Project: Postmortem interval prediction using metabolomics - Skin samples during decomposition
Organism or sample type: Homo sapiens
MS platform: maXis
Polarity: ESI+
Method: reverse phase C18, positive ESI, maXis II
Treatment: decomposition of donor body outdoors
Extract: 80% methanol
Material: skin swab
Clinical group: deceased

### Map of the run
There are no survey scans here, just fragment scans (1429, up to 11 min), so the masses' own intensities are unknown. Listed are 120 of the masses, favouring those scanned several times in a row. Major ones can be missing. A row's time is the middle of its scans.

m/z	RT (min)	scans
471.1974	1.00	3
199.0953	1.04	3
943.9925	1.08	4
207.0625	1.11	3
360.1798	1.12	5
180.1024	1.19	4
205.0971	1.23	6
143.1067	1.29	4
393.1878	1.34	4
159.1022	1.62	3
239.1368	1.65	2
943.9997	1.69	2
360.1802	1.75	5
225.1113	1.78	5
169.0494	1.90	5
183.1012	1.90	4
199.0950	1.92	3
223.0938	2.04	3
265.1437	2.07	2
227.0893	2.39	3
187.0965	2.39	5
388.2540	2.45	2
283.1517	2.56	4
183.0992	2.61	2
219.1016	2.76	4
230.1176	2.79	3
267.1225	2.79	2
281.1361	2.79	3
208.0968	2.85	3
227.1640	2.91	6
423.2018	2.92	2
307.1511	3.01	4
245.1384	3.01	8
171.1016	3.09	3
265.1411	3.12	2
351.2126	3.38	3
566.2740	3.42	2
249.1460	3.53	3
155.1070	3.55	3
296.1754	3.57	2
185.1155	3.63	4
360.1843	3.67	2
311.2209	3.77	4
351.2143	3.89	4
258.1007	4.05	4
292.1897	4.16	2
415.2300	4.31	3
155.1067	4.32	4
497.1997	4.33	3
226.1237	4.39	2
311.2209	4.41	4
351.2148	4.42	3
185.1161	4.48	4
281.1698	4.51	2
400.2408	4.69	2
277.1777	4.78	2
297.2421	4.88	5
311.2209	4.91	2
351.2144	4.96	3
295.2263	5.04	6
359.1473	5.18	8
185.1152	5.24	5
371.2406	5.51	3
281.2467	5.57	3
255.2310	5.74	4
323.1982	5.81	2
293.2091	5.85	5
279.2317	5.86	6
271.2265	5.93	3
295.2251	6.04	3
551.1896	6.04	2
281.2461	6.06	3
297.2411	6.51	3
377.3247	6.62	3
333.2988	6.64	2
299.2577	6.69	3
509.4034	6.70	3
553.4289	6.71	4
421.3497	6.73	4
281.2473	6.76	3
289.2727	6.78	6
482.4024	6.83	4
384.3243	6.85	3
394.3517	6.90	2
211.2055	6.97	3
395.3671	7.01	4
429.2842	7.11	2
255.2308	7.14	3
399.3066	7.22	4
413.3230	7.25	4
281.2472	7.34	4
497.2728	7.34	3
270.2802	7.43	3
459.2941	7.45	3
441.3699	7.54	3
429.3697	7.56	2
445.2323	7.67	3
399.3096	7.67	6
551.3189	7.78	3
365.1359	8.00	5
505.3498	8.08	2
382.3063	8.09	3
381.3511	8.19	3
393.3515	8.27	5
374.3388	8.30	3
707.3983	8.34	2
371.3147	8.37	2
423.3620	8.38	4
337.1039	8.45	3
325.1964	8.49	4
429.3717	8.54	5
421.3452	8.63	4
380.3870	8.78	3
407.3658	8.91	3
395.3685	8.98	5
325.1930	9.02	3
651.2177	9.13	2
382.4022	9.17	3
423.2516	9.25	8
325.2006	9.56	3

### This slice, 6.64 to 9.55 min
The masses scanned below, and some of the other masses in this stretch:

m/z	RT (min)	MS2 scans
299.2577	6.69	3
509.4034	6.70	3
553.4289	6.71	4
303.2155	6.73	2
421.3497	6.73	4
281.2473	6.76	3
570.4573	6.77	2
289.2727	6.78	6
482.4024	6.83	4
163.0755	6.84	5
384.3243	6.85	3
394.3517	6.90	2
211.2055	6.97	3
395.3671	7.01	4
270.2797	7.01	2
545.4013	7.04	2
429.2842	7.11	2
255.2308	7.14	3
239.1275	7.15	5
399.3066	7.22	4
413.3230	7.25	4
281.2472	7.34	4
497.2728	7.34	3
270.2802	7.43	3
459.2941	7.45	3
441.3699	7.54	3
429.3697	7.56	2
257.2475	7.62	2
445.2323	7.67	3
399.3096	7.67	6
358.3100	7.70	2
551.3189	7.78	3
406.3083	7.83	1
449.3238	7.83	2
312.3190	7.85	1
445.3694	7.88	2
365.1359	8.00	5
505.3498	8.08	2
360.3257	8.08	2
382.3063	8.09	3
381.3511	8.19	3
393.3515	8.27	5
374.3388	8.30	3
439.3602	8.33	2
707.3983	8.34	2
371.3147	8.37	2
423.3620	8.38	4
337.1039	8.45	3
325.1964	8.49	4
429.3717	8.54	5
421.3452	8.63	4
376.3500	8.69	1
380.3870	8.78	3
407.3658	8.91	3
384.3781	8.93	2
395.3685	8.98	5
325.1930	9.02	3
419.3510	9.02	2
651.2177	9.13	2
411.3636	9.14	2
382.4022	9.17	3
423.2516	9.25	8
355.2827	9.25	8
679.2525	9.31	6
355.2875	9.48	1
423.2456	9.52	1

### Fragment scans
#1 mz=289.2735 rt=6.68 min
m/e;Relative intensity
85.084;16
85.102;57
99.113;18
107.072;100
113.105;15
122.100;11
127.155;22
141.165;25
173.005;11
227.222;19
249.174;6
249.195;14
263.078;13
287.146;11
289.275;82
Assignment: Likely formula C17H36O3 ([M+H]+, ion C17H37O3+). A better scan would help confirm this.
Fragment ions: 289.275 = C17H37O3+ precursor | 141.165 = C10H21+ | 107.072 = C4H11O3+ | 85.102 = C6H13+

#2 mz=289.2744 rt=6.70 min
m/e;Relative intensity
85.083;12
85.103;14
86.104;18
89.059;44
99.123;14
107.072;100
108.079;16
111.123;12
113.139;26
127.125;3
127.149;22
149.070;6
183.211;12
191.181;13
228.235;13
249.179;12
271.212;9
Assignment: Likely formula C17H36O3 ([M+H]+, ion C17H37O3+). A better scan would help confirm this.
Fragment ions: 191.181 = C14H23+ | 183.211 = C13H27+ | 127.149 = C9H19+ | 107.072 = C4H11O3+ | 85.103 = C6H13+

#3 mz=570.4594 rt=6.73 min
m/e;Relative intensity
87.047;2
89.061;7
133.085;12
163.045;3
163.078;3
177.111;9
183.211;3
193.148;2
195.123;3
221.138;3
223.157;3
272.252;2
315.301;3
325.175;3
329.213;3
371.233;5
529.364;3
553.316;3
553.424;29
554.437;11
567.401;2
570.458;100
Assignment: Ion formula probably C29H64NO9+. This ion alone may not settle the call.

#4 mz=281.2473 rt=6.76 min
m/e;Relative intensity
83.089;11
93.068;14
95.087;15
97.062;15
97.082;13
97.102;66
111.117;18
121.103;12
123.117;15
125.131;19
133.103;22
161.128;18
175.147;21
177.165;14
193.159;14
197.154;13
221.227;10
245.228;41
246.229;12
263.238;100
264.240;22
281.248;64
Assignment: Composition C18H33O2+; not identified further.
Fragment ions: 281.248 = C18H33O2+ precursor | 263.238 = C18H31O+ (H2O lost) | 245.228 = C18H29+ (2 H2O lost) | 221.227 = C16H29+ (C2H4O2 lost) | 197.154 = C12H21O2+ (C6H12 lost) | 193.159 = C13H21O+ (C5H12O lost) | 177.165 = C13H21+ | 133.103 = C10H13+ | 123.117 = C9H15+ | 121.103 = C9H13+ | 111.117 = C8H15+ | 97.102 = C7H13+ | 95.087 = C7H11+ | 93.068 = C7H9+

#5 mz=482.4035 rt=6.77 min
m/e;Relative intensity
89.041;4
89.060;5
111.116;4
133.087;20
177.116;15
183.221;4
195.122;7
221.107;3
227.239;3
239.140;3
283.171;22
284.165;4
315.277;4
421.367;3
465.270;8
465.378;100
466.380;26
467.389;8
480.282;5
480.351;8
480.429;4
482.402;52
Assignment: Likely formula C25H52O7 ([M+NH4]+, ion C25H56NO7+). Class: Organooxygen compounds. A better scan would help confirm this.
Fragment ions: 482.402 = C25H56NO7+ precursor | 465.378 = C25H53O7+ (NH3 lost) | 195.122 = C8H19O5+
Possible structures for C25H52O7 [M+NH4]+ (probability): CCCCCCCCCCCCCOCCOCCOCCOCCOCCOCCO, p=27% | CC(C)CCCCCCCCCCOCCOCCOCCOCCOCCOCCO, p=12% | none of these, p=61%

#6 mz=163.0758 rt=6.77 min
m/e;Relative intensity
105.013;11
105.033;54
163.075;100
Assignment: Composition C10H11O2+; not identified further. A better scan would help confirm this.
Fragment ions: 163.075 = C10H11O2+ precursor | 105.033 = C7H5O+ (C3H6O lost)
Possible structures (probability): Benzoylacetone, CC(=O)CC(=O)c1ccccc1 as [M+H]+, p=21% | Allyl benzoate, C=CCOC(=O)c1ccccc1 as [M+H]+, p=9% | 3-hydroxypropyl benzoate, O=C(OCCCO)c1ccccc1 as [M+H-H2O]+, p=8% | none of these, p=62%

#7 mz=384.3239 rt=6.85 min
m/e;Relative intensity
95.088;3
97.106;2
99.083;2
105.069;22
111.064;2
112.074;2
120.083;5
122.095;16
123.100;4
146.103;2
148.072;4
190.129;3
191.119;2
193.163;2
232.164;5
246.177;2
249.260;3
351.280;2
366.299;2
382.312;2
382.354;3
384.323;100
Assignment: Composition C26H42NO+; not identified further.

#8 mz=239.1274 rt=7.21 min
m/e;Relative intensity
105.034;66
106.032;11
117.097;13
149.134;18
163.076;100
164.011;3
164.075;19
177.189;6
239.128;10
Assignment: Likely formula C13H18O4 ([M+H]+, ion C13H19O4+). Class: Benzene and substituted derivatives.
Fragment ions: 239.128 = C13H19O4+ precursor | 163.076 = C10H11O2+ (C3H8O2 lost) | 149.134 = C11H17+ (C2H2O4 lost) | 105.034 = C7H5O+

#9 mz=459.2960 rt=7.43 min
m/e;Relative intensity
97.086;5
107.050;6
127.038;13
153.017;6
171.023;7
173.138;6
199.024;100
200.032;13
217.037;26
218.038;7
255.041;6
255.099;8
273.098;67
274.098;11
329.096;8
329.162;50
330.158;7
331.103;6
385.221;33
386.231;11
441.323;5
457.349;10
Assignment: Likely formula C24H42O8 ([M+H]+, ion C24H43O8+). Class: Carboxylic acids and derivatives.
Fragment ions: 385.221 = C20H33O7+ (C4H10O lost) | 329.162 = C16H25O7+ | 273.098 = C12H17O7+ | 199.024 = C8H7O6+ | 153.017 = C7H5O4+ | 127.038 = C6H7O3+ | 107.050 = C7H7O+
Possible structures for C24H42O8 [M+H]+ (probability): tetrabutyl butane-1,2,3,4-tetracarboxylate, CCCCOC(=O)CC(C(=O)OCCCC)C(CC(=O)OCCCC)C(=O)OCCCC, p=40% | tetrakis(2-methylpropyl) butane-1,2,3,4-tetracarboxylate, CC(C)COC(=O)CC(C(=O)OCC(C)C)C(CC(=O)OCC(C)C)C(=O)OCC(C)C, p=10% | tetrabutan-2-yl butane-1,2,3,4-tetracarboxylate, CCC(C)OC(=O)CC(C(=O)OC(C)CC)C(CC(=O)OC(C)CC)C(=O)OC(C)CC, p=4% | tetrabutyl butane-1,2,2,4-tetracarboxylate, CCCCOC(=O)CCC(CC(=O)OCCCC)(C(=O)OCCCC)C(=O)OCCCC, p=4% | none of these, p=42%

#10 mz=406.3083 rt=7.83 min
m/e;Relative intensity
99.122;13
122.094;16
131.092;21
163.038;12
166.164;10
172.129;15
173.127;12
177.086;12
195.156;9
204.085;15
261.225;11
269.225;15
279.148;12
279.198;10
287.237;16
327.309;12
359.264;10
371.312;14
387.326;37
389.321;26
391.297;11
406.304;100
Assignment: Composition C26H41NNaO+; not identified further. This ion alone may not settle the call.

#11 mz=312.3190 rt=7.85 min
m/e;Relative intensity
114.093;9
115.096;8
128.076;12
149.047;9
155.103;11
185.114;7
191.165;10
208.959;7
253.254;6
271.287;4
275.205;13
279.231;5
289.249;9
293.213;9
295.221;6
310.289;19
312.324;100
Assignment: Not annotated.

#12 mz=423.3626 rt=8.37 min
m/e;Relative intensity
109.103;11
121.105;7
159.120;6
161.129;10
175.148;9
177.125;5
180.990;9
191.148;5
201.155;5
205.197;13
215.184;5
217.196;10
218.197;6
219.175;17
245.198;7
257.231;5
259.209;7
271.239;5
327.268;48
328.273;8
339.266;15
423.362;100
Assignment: Composition C30H47O+; not identified further.
Fragment ions: 423.362 = C30H47O+ precursor | 339.266 = C24H35O+ (C6H12 lost) | 327.268 = C23H35O+ (C7H12 lost) | 219.175 = C15H23O+ | 217.196 = C16H25+ | 205.197 = C15H25+ | 175.148 = C13H19+ | 109.103 = C8H13+

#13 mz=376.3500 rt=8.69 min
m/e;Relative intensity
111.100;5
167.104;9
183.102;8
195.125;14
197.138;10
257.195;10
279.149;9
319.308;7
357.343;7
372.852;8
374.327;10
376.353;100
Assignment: Ion formula probably C23H47NNaO+. This ion alone may not settle the call.

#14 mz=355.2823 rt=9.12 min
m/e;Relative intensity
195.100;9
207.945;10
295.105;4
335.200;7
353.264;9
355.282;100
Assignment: Ion formula probably C21H39O4+. A better scan would help confirm this.

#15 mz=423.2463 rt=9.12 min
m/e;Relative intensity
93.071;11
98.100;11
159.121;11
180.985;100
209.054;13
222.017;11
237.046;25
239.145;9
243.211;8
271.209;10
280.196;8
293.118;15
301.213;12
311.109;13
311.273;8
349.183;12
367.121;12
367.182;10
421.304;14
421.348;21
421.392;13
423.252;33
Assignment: Ion formula probably C20H40O7P+. A better scan would help confirm this.

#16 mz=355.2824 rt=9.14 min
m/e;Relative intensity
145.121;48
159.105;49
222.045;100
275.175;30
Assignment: Ion formula probably C21H39O4+. A better scan would help confirm this.

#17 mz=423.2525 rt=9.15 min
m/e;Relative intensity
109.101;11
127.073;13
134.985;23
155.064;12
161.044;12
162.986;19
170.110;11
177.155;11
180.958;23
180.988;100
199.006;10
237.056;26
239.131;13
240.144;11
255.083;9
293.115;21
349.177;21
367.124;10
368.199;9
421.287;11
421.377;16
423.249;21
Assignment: Ion formula probably C20H40O7P+. A better scan would help confirm this.
Fragment ions: 423.249 = C20H40O7P+ precursor | 349.177 = C16H30O6P+ (C4H10O lost) | 293.115 = C12H22O6P+ | 180.988 = C4H6O6P+ | 134.985 = C3H4O4P+ | 109.101 = C8H13+
Possible structures for C20H39O7P [M+H]+ (probability): dibutyl 2-dibutoxyphosphorylbutanedioate, CCCCOC(=O)CC(C(=O)OCCCC)P(=O)(OCCCC)OCCCC, p=24% | none of these, p=76%

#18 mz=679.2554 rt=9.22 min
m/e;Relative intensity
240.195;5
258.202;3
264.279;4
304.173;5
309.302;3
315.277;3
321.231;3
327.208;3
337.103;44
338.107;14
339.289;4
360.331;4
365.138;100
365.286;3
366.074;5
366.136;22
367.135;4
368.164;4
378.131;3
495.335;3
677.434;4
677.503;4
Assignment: Unknown.

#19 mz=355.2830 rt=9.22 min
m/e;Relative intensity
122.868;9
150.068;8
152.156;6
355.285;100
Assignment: Ion formula probably C21H39O4+. A better scan would help confirm this.

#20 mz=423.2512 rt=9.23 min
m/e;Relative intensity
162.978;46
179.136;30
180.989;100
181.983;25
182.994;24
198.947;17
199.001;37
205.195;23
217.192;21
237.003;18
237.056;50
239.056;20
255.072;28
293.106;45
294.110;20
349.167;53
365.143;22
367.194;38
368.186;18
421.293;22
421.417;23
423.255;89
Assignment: Ion formula probably C20H40O7P+. A better scan would help confirm this. Much of the strong signal is not assigned to this ion.

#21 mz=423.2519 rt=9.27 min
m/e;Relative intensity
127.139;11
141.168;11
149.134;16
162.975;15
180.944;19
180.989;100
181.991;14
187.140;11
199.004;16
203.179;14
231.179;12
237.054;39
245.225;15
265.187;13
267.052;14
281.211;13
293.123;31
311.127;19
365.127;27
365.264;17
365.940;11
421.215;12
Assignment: Ion formula probably C20H40O7P+. A better scan would help confirm this.

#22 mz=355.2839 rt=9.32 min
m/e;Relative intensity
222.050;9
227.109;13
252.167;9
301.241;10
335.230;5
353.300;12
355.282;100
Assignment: Ion formula probably C21H39O4+. A better scan would help confirm this.

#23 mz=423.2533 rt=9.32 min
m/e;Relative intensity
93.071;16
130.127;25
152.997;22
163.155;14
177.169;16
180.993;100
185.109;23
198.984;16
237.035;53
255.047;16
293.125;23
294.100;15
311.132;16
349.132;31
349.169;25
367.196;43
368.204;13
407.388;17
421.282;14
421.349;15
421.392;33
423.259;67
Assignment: Small ions: 163.155 C6H19N4O+, 93.071 C7H9+.

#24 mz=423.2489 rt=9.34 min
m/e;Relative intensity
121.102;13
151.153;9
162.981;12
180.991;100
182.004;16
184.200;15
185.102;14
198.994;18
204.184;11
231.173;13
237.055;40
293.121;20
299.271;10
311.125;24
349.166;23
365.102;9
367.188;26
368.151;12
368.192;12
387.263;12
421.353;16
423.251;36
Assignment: Likely formula C20H39O7P ([M+H]+, ion C20H40O7P+).
Fragment ions: 423.251 = C20H40O7P+ precursor | 367.188 = C16H32O7P+ (C4H8 lost) | 311.125 = C12H24O7P+ | 237.055 = C8H14O6P+ | 231.173 = C16H23O+ | 180.991 = C4H6O6P+ | 162.981 = C4H4O5P+ | 121.102 = C9H13+
Possible structures for C20H39O7P [M+H]+ (probability): dibutyl 2-dibutoxyphosphorylbutanedioate, CCCCOC(=O)CC(C(=O)OCCCC)P(=O)(OCCCC)OCCCC, p=38% | none of these, p=62%

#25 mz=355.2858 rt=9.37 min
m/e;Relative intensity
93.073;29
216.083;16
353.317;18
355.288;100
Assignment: Ion formula probably C21H39O4+. A better scan would help confirm this.

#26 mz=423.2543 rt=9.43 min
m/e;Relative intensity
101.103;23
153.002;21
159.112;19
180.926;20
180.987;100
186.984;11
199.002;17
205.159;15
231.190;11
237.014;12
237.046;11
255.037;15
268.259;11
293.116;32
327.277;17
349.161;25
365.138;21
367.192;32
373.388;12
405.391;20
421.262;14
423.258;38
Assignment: Ion formula probably C20H40O7P+. A better scan would help confirm this. Much of the strong signal is not assigned to this ion.

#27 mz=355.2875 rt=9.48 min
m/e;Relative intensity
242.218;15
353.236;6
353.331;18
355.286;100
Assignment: Ion formula probably C21H39O4+. A better scan would help confirm this.

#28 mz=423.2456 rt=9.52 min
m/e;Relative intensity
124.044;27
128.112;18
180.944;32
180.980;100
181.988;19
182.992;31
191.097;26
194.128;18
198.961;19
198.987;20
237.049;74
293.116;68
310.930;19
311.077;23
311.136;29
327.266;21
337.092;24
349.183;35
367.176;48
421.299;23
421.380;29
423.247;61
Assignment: Ion formula probably C20H40O7P+. A better scan would help confirm this. Much of the strong signal is not assigned to this ion.

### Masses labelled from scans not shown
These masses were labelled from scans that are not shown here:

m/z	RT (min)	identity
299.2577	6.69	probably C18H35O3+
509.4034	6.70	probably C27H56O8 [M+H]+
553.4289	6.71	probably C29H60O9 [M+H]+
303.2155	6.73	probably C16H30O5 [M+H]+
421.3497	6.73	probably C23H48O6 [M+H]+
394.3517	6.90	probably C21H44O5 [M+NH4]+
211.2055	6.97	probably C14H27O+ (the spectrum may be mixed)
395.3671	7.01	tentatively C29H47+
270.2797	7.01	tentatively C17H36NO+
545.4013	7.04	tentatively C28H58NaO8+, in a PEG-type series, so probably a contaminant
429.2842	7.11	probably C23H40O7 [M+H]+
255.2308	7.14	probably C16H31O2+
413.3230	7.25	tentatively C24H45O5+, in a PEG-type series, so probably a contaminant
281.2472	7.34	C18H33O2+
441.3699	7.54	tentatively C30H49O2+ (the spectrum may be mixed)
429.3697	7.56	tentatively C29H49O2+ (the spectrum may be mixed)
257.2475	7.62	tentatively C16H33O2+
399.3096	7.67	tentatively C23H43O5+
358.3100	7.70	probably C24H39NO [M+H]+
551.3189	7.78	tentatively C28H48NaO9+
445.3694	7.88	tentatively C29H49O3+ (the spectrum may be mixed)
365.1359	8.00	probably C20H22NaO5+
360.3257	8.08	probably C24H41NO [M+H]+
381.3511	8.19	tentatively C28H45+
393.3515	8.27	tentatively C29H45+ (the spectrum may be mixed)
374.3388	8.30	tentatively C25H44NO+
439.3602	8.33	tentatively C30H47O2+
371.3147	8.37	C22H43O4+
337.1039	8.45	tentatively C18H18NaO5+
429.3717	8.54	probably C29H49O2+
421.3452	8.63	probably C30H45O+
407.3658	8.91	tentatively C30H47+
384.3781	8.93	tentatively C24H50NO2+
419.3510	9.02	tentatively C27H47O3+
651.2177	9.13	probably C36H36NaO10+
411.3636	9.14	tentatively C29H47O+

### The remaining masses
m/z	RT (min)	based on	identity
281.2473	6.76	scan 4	C18H33O2+
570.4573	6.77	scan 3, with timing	probably [M+NH4]+ of the molecule that gives 553.4289 (C29H60O9)
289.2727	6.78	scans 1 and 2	probably C17H36O3 [M+H]+
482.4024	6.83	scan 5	probably C25H52O7 [M+NH4]+
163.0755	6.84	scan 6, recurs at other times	probably C10H11O2+ (perhaps background, or a peak's tail)
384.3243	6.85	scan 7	probably C26H42NO+
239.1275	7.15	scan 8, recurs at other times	probably C13H18O4 [M+H]+ (perhaps background, or a peak's tail)
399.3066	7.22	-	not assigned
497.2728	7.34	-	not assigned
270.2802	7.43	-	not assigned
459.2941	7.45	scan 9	probably C24H42O8 [M+H]+
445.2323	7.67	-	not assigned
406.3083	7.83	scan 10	probably C26H41NNaO+
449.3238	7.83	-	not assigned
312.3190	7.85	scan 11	not assigned
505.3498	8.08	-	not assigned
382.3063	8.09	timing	probably [M+Na]+ of the molecule that gives 360.3257 (C24H41NO)
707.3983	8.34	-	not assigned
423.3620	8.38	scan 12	C30H47O+
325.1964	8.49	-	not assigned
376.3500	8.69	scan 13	tentatively C23H47NNaO+
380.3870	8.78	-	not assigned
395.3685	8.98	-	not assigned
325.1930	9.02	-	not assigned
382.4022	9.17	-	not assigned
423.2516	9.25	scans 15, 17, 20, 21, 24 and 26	probably C20H39O7P [M+H]+
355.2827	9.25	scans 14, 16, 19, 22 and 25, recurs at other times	tentatively C21H39O4+ (perhaps background, or a peak's tail)
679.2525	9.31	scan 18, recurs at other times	not assigned (perhaps background, or a peak's tail)
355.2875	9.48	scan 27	tentatively C21H39O4+
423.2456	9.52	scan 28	tentatively C20H40O7P+ (the spectrum may be mixed)

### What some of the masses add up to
- At 6.71 min, 2 masses probably come from one molecule, C29H60O9: 553.4289 [M+H]+ and 570.4573 [M+NH4]+.
- At 8.08 min, 2 masses probably come from one molecule, C24H41NO: 360.3257 [M+H]+ and 382.3063 [M+Na]+.